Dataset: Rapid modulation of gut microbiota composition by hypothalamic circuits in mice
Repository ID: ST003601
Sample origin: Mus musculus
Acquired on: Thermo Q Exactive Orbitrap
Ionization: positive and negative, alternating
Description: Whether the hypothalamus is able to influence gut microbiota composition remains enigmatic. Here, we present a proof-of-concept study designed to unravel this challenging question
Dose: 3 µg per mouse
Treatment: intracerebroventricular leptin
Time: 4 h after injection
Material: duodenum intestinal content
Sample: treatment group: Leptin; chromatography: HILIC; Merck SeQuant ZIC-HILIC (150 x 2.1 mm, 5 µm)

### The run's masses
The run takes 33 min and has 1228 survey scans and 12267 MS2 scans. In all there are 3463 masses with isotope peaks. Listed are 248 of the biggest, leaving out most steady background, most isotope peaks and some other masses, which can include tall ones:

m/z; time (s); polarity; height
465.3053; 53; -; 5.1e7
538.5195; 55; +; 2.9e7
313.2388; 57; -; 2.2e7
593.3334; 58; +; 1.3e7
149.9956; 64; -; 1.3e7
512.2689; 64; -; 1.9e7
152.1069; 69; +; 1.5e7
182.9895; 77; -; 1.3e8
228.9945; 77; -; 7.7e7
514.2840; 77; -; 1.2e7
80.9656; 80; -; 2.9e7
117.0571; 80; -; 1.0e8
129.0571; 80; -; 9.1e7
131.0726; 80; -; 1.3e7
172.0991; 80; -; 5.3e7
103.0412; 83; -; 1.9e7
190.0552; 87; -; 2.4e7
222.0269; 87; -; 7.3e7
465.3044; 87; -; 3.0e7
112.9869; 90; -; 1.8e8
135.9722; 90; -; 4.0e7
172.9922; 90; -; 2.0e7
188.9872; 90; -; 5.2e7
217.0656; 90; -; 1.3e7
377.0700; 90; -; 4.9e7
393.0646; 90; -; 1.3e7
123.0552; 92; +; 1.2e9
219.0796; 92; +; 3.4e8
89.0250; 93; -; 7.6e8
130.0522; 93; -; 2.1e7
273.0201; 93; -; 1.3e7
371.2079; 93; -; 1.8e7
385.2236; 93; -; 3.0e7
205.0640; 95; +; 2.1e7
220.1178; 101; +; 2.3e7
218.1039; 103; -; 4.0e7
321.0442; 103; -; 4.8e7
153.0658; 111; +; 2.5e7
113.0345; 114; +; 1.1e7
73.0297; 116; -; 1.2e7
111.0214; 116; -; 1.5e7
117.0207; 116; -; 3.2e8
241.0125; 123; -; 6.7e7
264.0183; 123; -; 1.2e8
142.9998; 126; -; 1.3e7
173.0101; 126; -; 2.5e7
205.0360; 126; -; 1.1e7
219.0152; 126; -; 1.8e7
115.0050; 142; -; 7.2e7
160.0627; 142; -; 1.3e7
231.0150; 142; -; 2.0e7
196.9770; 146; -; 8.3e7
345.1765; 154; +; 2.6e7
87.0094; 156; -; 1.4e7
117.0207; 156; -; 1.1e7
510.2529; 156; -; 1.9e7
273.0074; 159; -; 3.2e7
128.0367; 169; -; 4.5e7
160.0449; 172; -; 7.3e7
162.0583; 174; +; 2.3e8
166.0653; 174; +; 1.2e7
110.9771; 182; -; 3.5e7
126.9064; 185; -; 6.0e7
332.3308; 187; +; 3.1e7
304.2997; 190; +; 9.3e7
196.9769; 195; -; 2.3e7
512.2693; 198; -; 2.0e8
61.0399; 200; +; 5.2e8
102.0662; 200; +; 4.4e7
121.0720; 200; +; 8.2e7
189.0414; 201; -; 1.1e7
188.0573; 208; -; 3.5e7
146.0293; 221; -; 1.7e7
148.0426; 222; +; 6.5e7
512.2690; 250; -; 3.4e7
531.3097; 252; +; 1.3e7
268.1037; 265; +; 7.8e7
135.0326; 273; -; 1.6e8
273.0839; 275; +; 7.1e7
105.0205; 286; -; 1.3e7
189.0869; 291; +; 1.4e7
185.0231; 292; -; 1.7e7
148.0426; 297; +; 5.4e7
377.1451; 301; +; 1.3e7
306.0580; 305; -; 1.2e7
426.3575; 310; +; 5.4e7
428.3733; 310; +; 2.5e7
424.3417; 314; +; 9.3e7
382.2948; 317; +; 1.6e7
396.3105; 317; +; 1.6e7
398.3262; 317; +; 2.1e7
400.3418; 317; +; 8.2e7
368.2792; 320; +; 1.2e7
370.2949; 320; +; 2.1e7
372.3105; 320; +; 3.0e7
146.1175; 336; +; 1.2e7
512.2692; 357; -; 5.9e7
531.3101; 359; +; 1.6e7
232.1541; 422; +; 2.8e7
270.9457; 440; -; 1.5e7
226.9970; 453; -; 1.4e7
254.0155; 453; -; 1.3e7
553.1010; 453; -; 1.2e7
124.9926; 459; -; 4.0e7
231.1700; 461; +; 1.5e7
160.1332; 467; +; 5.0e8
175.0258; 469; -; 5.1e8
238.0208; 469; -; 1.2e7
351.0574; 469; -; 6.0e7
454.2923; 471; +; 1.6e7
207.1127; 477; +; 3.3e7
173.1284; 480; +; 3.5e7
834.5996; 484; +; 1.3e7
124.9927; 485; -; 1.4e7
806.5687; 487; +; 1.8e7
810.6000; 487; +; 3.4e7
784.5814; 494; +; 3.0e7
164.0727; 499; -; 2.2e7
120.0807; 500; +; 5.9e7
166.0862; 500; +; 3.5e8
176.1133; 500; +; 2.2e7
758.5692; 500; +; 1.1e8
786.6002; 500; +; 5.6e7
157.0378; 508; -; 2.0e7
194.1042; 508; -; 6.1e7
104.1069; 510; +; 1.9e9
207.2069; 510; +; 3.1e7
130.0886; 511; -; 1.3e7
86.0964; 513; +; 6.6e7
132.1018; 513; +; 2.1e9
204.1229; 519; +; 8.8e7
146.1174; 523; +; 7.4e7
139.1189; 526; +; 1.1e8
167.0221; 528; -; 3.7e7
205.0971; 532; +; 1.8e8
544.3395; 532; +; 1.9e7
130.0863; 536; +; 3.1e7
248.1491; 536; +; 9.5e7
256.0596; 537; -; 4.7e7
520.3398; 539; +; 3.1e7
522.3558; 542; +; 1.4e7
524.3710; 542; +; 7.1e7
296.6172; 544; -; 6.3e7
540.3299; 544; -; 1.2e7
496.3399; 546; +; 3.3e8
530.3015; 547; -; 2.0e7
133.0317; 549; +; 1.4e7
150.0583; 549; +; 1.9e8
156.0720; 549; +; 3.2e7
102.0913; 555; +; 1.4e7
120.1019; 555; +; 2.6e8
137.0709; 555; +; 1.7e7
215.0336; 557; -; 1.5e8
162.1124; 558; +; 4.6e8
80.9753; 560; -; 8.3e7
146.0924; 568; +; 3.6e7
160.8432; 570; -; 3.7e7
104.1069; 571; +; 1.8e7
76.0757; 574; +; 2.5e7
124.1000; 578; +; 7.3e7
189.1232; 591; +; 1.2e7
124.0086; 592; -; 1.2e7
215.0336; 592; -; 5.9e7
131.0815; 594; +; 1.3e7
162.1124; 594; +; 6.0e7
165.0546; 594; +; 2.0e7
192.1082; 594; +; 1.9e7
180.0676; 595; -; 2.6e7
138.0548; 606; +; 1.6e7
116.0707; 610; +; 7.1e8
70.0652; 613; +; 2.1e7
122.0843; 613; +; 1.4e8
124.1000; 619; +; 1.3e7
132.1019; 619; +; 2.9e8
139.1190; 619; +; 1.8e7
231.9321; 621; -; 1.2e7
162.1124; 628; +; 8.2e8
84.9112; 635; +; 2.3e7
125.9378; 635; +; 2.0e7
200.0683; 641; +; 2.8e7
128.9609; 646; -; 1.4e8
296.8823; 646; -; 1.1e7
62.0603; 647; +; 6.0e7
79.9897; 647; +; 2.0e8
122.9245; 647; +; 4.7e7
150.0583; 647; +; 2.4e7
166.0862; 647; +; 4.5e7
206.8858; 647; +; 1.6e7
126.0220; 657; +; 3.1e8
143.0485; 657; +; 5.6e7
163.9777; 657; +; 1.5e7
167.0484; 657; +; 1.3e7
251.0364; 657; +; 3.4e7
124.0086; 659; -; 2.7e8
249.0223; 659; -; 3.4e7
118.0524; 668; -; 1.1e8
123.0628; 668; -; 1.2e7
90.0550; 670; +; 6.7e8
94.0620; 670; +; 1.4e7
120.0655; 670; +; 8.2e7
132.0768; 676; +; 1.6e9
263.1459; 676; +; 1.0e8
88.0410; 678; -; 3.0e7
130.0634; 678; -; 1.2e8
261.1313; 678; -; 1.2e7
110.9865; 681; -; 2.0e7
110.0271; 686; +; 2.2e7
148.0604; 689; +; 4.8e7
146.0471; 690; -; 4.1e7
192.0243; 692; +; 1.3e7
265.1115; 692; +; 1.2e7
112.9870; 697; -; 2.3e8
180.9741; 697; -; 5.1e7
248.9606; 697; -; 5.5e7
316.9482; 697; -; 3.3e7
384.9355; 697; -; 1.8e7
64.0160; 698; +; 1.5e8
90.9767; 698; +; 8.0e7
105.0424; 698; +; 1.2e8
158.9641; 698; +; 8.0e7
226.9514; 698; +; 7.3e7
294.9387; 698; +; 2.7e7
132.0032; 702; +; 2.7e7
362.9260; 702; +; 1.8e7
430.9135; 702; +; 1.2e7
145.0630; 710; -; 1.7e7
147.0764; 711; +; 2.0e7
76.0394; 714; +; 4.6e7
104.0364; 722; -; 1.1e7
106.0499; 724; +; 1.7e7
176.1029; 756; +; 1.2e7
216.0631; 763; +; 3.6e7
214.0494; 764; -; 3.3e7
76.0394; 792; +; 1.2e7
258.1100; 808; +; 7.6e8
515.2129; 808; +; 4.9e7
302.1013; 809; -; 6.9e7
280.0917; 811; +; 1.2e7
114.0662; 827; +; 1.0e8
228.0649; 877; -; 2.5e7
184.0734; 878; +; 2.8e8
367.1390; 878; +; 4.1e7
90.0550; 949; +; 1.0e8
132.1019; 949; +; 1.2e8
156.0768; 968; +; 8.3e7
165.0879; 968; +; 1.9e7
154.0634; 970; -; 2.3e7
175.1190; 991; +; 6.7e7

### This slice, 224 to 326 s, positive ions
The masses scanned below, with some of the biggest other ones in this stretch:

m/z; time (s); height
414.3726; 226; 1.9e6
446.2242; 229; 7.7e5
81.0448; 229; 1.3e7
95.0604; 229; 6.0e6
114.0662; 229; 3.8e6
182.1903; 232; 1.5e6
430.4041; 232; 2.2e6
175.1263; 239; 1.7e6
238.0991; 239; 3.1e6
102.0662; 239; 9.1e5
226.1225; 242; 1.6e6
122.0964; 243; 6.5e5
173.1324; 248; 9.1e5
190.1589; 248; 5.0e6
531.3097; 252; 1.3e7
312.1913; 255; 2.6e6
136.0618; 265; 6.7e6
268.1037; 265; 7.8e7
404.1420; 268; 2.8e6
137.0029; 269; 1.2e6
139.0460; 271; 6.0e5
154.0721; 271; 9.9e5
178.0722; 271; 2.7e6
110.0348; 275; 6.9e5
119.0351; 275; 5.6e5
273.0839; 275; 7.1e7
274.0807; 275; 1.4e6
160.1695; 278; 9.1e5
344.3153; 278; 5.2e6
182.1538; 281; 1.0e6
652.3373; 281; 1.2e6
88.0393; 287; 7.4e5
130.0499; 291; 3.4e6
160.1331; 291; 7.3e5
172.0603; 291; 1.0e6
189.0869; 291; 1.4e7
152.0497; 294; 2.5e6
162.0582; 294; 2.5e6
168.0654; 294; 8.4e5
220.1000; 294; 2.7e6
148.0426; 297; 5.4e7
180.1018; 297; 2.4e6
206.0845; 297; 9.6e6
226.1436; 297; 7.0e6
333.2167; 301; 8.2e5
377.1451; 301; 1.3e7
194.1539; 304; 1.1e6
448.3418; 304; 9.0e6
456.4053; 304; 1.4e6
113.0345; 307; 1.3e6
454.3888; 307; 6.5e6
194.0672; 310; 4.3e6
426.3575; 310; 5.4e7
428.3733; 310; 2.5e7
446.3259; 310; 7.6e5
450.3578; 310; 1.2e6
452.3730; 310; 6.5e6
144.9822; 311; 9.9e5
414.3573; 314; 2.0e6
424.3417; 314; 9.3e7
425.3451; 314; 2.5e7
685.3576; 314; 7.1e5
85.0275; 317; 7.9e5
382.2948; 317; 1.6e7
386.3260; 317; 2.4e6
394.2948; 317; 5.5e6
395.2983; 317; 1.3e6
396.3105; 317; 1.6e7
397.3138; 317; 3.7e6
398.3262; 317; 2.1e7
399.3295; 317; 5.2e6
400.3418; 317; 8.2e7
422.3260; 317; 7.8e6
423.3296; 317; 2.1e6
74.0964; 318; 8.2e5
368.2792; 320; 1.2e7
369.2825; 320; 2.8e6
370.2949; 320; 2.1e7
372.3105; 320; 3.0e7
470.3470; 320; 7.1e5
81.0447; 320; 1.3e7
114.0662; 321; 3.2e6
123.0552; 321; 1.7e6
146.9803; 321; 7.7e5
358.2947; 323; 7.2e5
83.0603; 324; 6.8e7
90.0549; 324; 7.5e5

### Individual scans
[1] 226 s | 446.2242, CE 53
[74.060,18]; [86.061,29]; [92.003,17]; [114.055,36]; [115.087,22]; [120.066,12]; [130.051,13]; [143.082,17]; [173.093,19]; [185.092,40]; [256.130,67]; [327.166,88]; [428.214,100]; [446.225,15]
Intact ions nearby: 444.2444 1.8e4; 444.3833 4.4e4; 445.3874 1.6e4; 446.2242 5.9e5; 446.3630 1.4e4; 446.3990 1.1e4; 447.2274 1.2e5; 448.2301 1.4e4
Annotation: C18H32N5O8+; most likely C18H31N5O8 as [M+H]+. No structure assigned. Confidence 0.75.
Peak formulas, by exact mass: 446.225 C18H32N5O8+ precursor | 428.214 C18H30N5O7+ (loss of H2O) | 327.166 C14H23N4O5+ (loss of C4H9NO3) | 256.130 C11H18N3O4+ (loss of C7H14N2O4) | 185.092 C8H13N2O3+ | 173.093 C7H13N2O3+ | 143.082 C6H11N2O2+ | 130.051 C5H8NO3+ | 120.066 C4H10NO3+ | 115.087 C5H11N2O+ | 114.055 C5H8NO2+ | 86.061 C4H8NO+ | 74.060 C3H8NO+
Structure candidates for C18H31N5O8 [M+H]+, most likely first: CC(=O)NC(C)C(=O)NC(C)C(=O)NC(C)C(=O)NC(C)C(=O)NC(C(=O)O)C(C)O (in silico): 12% | not listed: 88%

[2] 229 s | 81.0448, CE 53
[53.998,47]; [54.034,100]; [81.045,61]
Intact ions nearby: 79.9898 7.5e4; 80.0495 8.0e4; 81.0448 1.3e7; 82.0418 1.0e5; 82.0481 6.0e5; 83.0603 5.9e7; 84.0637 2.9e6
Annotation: C4H5N2+; most likely C4H4N2 as [M+H]+. No structure assigned. Confidence 0.88.
Peak formulas, by exact mass: 81.045 C4H5N2+ precursor | 54.034 C3H4N+ (loss of HCN)
Structure candidates for C4H4N2 [M+H]+, most likely first: Pyrimidine, c1cncnc1: 29% | Pyridazine, c1ccnnc1: 7% | Pyrazine, c1cnccn1: 7% | not listed: 57%

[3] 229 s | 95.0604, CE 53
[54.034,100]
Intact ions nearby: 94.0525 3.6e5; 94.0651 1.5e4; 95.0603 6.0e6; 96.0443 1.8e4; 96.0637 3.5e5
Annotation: The ion is C5H7N2+. Confidence 1.00.
Peak formulas, by exact mass: 54.034 C3H4N+ (loss of C2H3N)

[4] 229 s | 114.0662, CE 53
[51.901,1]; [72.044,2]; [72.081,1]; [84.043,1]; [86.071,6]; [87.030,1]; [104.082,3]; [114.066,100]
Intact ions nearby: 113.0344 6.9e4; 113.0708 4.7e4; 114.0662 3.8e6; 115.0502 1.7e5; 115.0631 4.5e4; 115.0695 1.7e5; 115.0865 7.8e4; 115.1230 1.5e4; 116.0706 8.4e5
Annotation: C4H8N3O+; most likely C4H7N3O as [M+H]+. No structure assigned. This scan alone may not settle the call. Confidence 0.82.
Peak formulas, by exact mass: 114.066 C4H8N3O+ precursor | 86.071 C3H8N3+ (loss of CO) | 72.044 C3H6NO+ (loss of CH2N2)
Structure candidates for C4H7N3O [M+H]+, most likely first: Creatinine, Cn1cc(O)nc1N: 20% | not listed: 80%

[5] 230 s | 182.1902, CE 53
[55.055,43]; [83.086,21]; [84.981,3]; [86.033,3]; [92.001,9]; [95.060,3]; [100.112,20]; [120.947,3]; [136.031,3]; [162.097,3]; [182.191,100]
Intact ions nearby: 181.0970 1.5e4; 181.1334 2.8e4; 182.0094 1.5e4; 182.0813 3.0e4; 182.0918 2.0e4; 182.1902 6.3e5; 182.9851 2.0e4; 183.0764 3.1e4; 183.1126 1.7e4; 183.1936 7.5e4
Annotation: Likely Dicyclohexylamine, C1CCC(NC2CCCCC2)CC1 (C12H23N, [M+H]+). Confidence 0.90.
Peak formulas, by exact mass: 182.191 C12H24N+ precursor | 100.112 C6H14N+ (*NC1CCCCC1) | 83.086 C6H11+ (*C1CCCCC1) | 55.055 C4H7+ (loss of C8H17N)
Structure candidates for C12H23N [M+H]+, most likely first: Dicyclohexylamine, C1CCC(NC2CCCCC2)CC1: 90% | not listed: 10%

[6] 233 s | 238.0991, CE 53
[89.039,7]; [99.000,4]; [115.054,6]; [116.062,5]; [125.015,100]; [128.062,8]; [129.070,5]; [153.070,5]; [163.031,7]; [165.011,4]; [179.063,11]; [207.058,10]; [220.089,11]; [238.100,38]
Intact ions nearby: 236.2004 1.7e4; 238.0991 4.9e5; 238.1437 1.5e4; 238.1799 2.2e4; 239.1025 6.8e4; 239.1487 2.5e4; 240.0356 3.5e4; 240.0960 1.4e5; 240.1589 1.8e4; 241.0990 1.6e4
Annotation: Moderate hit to Ketamine, CNC1(c2ccccc2Cl)CCCCC1=O; C13H16ClNO as [M+H]+. The formula is firmer than the structure.
Peak formulas, by exact mass: 238.100 C13H17ClNO+ precursor | 220.089 C13H15ClN+ (loss of H2O) | 207.058 C12H12ClO+ (loss of CH5N) | 179.063 C11H12Cl+ (loss of C2H5NO) | 165.011 C9H6ClO+ (loss of C4H11N) | 163.031 C10H8Cl+ (loss of C3H9NO) | 129.070 C10H9+ (loss of C3H8ClNO) | 125.015 C7H6Cl+ (loss of C6H11NO) | 115.054 C9H7+ (loss of C4H10ClNO)

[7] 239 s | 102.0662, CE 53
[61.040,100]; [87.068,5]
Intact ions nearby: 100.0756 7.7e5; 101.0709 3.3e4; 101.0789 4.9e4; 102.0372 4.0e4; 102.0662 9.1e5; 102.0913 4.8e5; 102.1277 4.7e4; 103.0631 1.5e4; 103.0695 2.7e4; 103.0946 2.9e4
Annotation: The ion is C3H8N3O+. Confidence 1.00.

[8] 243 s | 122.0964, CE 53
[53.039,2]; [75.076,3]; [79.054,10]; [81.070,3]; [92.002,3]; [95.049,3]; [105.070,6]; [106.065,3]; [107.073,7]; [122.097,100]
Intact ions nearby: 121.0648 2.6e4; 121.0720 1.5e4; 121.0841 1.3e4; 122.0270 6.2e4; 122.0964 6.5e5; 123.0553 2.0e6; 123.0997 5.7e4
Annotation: C8H12N+; most likely C8H11N as [M+H]+. No structure assigned. Confidence 1.00.
Peak formulas, by exact mass: 122.097 C8H12N+ precursor | 107.073 C7H9N+• | 106.065 C7H8N+ (loss of CH4) | 105.070 C8H9+ (loss of NH3) | 81.070 C6H9+ (loss of C2H3N) | 79.054 C6H7+ (loss of C2H5N) | 53.039 C4H5+ (loss of C4H7N)
Structure candidates for C8H11N [M+H]+, most likely first: 2,4,6-Trimethylpyridine, Cc1cc(C)nc(C)c1: 35% | 3,5-Xylidine, Cc1cc(C)cc(N)c1: 4% | 2,3,6-trimethylpyridine, Cc1ccc(C)c(C)n1: 3% | not listed: 58%

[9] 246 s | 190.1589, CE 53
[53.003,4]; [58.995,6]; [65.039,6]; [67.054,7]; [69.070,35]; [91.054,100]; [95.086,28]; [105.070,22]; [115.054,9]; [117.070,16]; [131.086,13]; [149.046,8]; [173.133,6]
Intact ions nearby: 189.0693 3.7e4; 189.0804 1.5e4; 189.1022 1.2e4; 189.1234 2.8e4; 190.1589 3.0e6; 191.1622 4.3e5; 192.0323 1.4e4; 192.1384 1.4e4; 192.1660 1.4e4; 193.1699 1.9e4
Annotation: The ion is C13H20N+. Confidence 1.00.
Peak formulas, by exact mass: 173.133 C13H17+ (loss of NH3) | 131.086 C10H11+ (loss of C3H9N) | 117.070 C9H9+ (loss of C4H11N) | 105.070 C8H9+ (loss of C5H11N) | 95.086 C7H11+ (loss of C6H9N) | 91.054 C7H7+ (loss of C6H13N) | 69.070 C5H9+ (loss of C8H11N) | 67.054 C5H7+ (loss of C8H13N) | 65.039 C5H5+ (loss of C8H15N)

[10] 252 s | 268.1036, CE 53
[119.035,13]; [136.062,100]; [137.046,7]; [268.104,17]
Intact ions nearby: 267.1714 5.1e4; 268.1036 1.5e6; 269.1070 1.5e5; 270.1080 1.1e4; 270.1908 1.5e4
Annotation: Adenosine, C10H13N5O4, [M+H]+, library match (level 2). SMILES Nc1ncnc2c1ncn2C1OC(CO)C(O)C1O.
Peak formulas, by exact mass: 268.104 C10H14N5O4+ precursor | 137.046 C5H5N4O+ (loss of C5H9NO3) | 136.062 C5H6N5+ protonated adenine | 119.035 C5H3N4+ (loss of C5H11NO4)

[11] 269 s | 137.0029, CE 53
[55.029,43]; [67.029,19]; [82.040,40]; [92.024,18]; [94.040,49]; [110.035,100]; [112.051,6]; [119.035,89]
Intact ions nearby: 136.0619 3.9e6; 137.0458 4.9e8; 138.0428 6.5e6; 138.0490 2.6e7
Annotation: Small ions: 92.024 C4H2N3+, 55.029 C2H3N2+. The spectrum may be mixed.

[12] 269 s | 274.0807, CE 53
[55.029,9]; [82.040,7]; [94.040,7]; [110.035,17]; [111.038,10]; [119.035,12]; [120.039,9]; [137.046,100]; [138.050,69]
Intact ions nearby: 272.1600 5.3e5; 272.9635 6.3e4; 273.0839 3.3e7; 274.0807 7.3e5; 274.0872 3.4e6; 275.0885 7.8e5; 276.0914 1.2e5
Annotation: Small ions: 137.046 C5H5N4O+, 119.035 C5H3N4+, 110.035 C4H4N3O+, 94.040 C4H4N3+, 82.040 C3H4N3+, 55.029 C2H3N2+. The spectrum may be mixed.

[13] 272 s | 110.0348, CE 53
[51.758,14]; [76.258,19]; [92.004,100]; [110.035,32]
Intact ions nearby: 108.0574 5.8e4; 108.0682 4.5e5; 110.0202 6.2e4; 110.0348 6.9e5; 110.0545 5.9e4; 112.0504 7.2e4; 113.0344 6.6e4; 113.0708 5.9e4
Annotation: The ion is C4H4N3O+. Possibly formed in the source. Much of the strong signal is not assigned to this ion.

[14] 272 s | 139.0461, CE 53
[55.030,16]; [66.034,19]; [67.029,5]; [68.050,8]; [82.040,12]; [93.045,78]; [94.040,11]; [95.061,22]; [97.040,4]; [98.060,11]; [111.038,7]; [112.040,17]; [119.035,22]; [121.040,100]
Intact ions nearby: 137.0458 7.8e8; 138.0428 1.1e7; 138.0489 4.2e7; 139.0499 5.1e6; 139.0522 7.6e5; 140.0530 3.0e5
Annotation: Small ions: 68.050 C4H6N+, 66.034 C4H4N+. The spectrum may be mixed.

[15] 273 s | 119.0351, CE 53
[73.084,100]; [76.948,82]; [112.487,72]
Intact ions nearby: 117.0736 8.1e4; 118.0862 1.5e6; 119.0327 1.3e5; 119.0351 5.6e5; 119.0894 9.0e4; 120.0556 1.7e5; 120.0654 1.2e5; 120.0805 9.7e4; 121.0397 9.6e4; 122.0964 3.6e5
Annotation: Tentative composition C5H3N4+. Another ion of the same compound would help confirm this. Much of the strong signal is not assigned to this ion.

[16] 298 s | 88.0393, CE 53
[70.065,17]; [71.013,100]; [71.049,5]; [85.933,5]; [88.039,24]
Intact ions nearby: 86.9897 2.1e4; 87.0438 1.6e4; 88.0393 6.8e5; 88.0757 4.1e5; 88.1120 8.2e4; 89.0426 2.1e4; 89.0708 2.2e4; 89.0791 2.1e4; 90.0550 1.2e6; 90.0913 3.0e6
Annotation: The ion is C3H6NO2+. This scan alone may not settle the call. Confidence 0.98.
Peak formulas, by exact mass: 88.039 C3H6NO2+ precursor | 71.013 C3H3O2+ (loss of NH3)

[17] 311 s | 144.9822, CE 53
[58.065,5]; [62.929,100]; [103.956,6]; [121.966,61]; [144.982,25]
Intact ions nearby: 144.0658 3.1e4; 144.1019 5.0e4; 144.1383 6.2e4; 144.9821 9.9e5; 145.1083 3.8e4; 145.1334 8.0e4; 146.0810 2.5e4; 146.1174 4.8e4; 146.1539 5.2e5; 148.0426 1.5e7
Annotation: Reads as inorganic or metal-containing ion. Confidence 0.80.

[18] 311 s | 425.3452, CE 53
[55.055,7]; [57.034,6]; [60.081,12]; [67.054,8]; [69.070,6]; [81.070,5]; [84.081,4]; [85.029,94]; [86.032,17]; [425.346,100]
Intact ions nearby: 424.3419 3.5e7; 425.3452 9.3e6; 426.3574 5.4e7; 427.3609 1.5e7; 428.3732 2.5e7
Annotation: The ion is C25H46NO4+. The selected precursor is its M+1 isotope peak. Confidence 0.97.

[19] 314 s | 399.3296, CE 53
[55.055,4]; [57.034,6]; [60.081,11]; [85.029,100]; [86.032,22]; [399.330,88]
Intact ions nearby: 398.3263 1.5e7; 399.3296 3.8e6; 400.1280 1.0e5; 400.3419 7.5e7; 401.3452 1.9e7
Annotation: The ion is C23H44NO4+. The selected precursor is its M+1 isotope peak. Confidence 0.98.

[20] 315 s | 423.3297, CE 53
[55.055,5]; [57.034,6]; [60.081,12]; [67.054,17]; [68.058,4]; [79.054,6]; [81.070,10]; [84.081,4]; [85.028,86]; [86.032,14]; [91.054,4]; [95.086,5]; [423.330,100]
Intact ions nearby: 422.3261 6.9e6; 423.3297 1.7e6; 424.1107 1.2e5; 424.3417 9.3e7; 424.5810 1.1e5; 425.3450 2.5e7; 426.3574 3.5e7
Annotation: The ion is C25H44NO4+. Confidence 0.98. Likely class: Fatty Acyls. The selected precursor is its M+1 isotope peak.

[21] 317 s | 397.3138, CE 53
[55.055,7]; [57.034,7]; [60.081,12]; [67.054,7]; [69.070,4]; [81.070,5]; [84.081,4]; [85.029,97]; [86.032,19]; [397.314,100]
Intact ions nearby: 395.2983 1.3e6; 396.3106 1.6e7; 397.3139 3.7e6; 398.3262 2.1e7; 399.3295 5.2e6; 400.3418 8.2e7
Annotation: The ion is C23H42NO4+. The selected precursor is its M+1 isotope peak. Confidence 0.95.

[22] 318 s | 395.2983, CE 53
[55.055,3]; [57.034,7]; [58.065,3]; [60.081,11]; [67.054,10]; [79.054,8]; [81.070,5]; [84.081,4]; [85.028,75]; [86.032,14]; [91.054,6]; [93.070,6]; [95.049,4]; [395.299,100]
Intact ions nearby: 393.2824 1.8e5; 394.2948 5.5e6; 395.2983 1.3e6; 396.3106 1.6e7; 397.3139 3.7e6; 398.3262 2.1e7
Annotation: The ion is C23H40NO4+. The selected precursor is its M+1 isotope peak. Confidence 0.98.

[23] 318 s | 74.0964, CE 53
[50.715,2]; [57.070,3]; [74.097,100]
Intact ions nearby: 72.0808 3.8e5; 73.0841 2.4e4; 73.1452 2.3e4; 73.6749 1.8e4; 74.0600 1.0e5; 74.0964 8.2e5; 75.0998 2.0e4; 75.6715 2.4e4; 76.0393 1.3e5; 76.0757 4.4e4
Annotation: The ion is C4H12N+. This scan alone may not settle the call. Confidence 0.98.
Peak formulas, by exact mass: 74.097 C4H12N+ precursor | 57.070 C4H9+ (loss of NH3)

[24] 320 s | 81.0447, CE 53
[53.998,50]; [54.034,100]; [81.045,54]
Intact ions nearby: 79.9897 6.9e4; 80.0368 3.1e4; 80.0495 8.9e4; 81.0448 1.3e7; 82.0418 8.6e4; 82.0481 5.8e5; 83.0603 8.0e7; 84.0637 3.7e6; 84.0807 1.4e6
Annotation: C4H5N2+; most likely C4H4N2 as [M+H]+. No structure assigned. Confidence 0.77.
Peak formulas, by exact mass: 81.045 C4H5N2+ precursor | 54.034 C3H4N+ (loss of HCN)

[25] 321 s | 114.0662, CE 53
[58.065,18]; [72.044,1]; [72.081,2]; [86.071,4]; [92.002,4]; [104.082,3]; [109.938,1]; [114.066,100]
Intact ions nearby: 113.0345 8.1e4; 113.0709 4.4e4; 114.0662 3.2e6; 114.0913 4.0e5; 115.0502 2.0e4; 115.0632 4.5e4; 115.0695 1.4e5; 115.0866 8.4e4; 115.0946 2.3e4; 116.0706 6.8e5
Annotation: Tentatively Creatinine, CN1CC(=O)NC1=N (C4H7N3O, [M+H]+). Confidence 0.59.
Peak formulas, by exact mass: 114.066 C4H8N3O+ precursor | 86.071 C3H8N3+ (loss of CO) | 72.044 C3H6NO+ (loss of CH2N2) | 58.065 C3H8N+ (loss of CN2O)
Structure candidates, most likely first: Creatinine, CN1CC(=O)NC1=N as [M+H]+: 59% | Creatine, CN(CC(=O)O)C(=N)N as [M+H-H2O]+: 12% | not listed: 29%

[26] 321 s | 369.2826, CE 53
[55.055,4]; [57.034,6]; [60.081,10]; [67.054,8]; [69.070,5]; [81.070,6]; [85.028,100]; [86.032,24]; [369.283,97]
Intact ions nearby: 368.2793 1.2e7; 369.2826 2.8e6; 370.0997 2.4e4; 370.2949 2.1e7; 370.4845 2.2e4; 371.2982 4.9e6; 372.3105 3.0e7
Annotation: The ion is C21H38NO4+. The selected precursor is its M+1 isotope peak. Confidence 0.98.

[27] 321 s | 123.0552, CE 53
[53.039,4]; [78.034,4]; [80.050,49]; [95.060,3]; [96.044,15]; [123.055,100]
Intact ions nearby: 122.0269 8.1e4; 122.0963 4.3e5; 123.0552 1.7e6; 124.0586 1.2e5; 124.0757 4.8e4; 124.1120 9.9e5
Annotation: [M+H]+ of C6H6N2O; probably Nicotinamide, NC(=O)c1cccnc1 or a near isomer. Confidence 0.72.
Peak formulas, by exact mass: 123.055 C6H7N2O+ precursor | 96.044 C5H6NO+ (loss of HCN) | 95.060 C5H7N2+ (loss of CO) | 80.050 C5H6N+ (loss of HNCO) | 78.034 C5H4N+ (loss of CH3NO) | 53.039 C4H5+ (loss of C2H2N2O)
Structure candidates for C6H6N2O [M+H]+, most likely first: Nicotinamide, NC(=O)c1cccnc1: 46% | not listed: 54%

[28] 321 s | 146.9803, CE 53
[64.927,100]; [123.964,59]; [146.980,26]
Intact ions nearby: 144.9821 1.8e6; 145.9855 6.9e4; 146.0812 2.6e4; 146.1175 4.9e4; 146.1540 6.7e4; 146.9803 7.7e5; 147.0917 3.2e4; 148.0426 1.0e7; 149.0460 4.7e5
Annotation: Reads as inorganic or metal-containing ion. Confidence 0.80.

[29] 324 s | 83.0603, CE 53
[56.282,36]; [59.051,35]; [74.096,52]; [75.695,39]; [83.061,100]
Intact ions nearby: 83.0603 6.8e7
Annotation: The ion is C4H7N2+. This scan alone may not settle the call. Much of the strong signal is not assigned to this ion.

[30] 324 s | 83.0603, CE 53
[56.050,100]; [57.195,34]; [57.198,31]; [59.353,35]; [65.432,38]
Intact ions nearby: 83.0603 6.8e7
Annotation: The ion is C4H7N2+. This scan alone may not settle the call.

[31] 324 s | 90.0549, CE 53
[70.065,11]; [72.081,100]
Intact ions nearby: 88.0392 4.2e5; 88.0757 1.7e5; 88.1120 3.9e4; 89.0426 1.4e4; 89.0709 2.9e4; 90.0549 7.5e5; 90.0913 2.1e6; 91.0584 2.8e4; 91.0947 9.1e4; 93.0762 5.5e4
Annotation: The ion is C3H8NO2+. Much of the strong signal is not assigned to this ion. The spectrum may be mixed.

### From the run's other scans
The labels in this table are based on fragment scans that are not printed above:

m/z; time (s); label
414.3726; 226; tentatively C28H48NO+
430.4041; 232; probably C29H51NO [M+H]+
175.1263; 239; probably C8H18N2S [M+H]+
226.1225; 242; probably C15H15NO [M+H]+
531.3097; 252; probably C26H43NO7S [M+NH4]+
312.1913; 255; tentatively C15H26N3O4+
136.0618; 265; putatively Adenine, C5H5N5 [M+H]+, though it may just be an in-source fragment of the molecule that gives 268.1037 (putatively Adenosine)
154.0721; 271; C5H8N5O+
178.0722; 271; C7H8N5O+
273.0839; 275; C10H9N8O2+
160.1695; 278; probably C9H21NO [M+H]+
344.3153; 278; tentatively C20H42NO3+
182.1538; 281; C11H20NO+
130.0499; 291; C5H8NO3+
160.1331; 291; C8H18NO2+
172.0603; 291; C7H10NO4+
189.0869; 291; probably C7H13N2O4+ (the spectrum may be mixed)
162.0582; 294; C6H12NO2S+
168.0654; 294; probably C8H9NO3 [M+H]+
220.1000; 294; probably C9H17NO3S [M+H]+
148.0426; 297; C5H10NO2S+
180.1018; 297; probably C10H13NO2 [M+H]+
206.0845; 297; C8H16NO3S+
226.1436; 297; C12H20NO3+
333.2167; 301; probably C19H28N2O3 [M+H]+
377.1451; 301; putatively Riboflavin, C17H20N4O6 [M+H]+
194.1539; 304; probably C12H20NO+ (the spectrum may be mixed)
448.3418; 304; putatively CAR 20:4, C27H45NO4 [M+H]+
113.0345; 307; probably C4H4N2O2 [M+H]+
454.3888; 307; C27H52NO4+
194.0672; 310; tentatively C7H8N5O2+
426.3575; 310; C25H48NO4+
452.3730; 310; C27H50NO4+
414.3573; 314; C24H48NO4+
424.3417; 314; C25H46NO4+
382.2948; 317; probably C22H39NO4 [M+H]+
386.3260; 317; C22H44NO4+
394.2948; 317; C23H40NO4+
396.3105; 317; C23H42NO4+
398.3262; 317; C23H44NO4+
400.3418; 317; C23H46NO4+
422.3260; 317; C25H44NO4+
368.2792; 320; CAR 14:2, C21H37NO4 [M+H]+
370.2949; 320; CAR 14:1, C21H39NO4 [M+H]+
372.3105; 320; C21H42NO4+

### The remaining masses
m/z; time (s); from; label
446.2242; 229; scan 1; probably C18H31N5O8 [M+H]+
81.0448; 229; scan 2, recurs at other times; probably C4H4N2 [M+H]+ (perhaps background, or a peak's tail)
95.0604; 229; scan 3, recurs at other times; C5H7N2+ (perhaps background, or a peak's tail)
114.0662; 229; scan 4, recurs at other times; probably C4H7N3O [M+H]+ (perhaps background, or a peak's tail)
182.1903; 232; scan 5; likely Dicyclohexylamine, C12H23N [M+H]+, usually a lab contaminant
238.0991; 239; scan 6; tentatively Ketamine or an isomer, C13H16ClNO [M+H]+
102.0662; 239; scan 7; C3H8N3O+
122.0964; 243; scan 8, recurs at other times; probably C8H11N [M+H]+ (perhaps background, or a peak's tail)
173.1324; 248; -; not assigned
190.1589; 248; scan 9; C13H20N+
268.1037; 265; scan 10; putatively Adenosine, C10H13N5O4 [M+H]+
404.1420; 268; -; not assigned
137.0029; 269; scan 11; not assigned
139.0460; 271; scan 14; not assigned
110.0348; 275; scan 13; probably C4H4N3O+ (the spectrum may be mixed)
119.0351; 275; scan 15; tentatively C5H3N4+ (the spectrum may be mixed)
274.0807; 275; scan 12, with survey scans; probably an isotope peak of 273.0839
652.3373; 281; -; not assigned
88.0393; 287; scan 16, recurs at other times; probably C3H6NO2+ (perhaps background, or a peak's tail)
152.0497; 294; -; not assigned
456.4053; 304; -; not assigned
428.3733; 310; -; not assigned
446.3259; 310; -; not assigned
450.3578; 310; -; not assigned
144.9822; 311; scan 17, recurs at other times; probably an inorganic or metal-containing ion (perhaps background, or a peak's tail)
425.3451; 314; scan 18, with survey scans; probably an isotope peak of 424.3417
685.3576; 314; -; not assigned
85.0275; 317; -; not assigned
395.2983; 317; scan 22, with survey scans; probably an isotope peak of 394.2948
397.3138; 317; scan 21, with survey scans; probably an isotope peak of 396.3105
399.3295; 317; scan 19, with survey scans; probably an isotope peak of 398.3262
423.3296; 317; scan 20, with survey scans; probably an isotope peak of 422.3260
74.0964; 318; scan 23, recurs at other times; probably C4H12N+ (perhaps background, or a peak's tail)
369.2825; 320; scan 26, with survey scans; probably an isotope peak of 368.2792
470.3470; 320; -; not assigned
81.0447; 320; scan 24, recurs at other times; probably C4H4N2 [M+H]+ (perhaps background, or a peak's tail)
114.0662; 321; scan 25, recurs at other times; tentatively Creatinine, C4H7N3O [M+H]+ (perhaps background, or a peak's tail)
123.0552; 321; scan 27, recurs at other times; likely Nicotinamide or an isomer, C6H6N2O [M+H]+ (perhaps background, or a peak's tail)
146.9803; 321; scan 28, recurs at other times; probably an inorganic or metal-containing ion (perhaps background, or a peak's tail)
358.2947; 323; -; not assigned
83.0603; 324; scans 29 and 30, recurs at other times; probably C4H7N2+ (the spectrum may be mixed) (perhaps background, or a peak's tail)
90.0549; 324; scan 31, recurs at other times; probably C3H8NO2+ (the spectrum may be mixed) (perhaps background, or a peak's tail)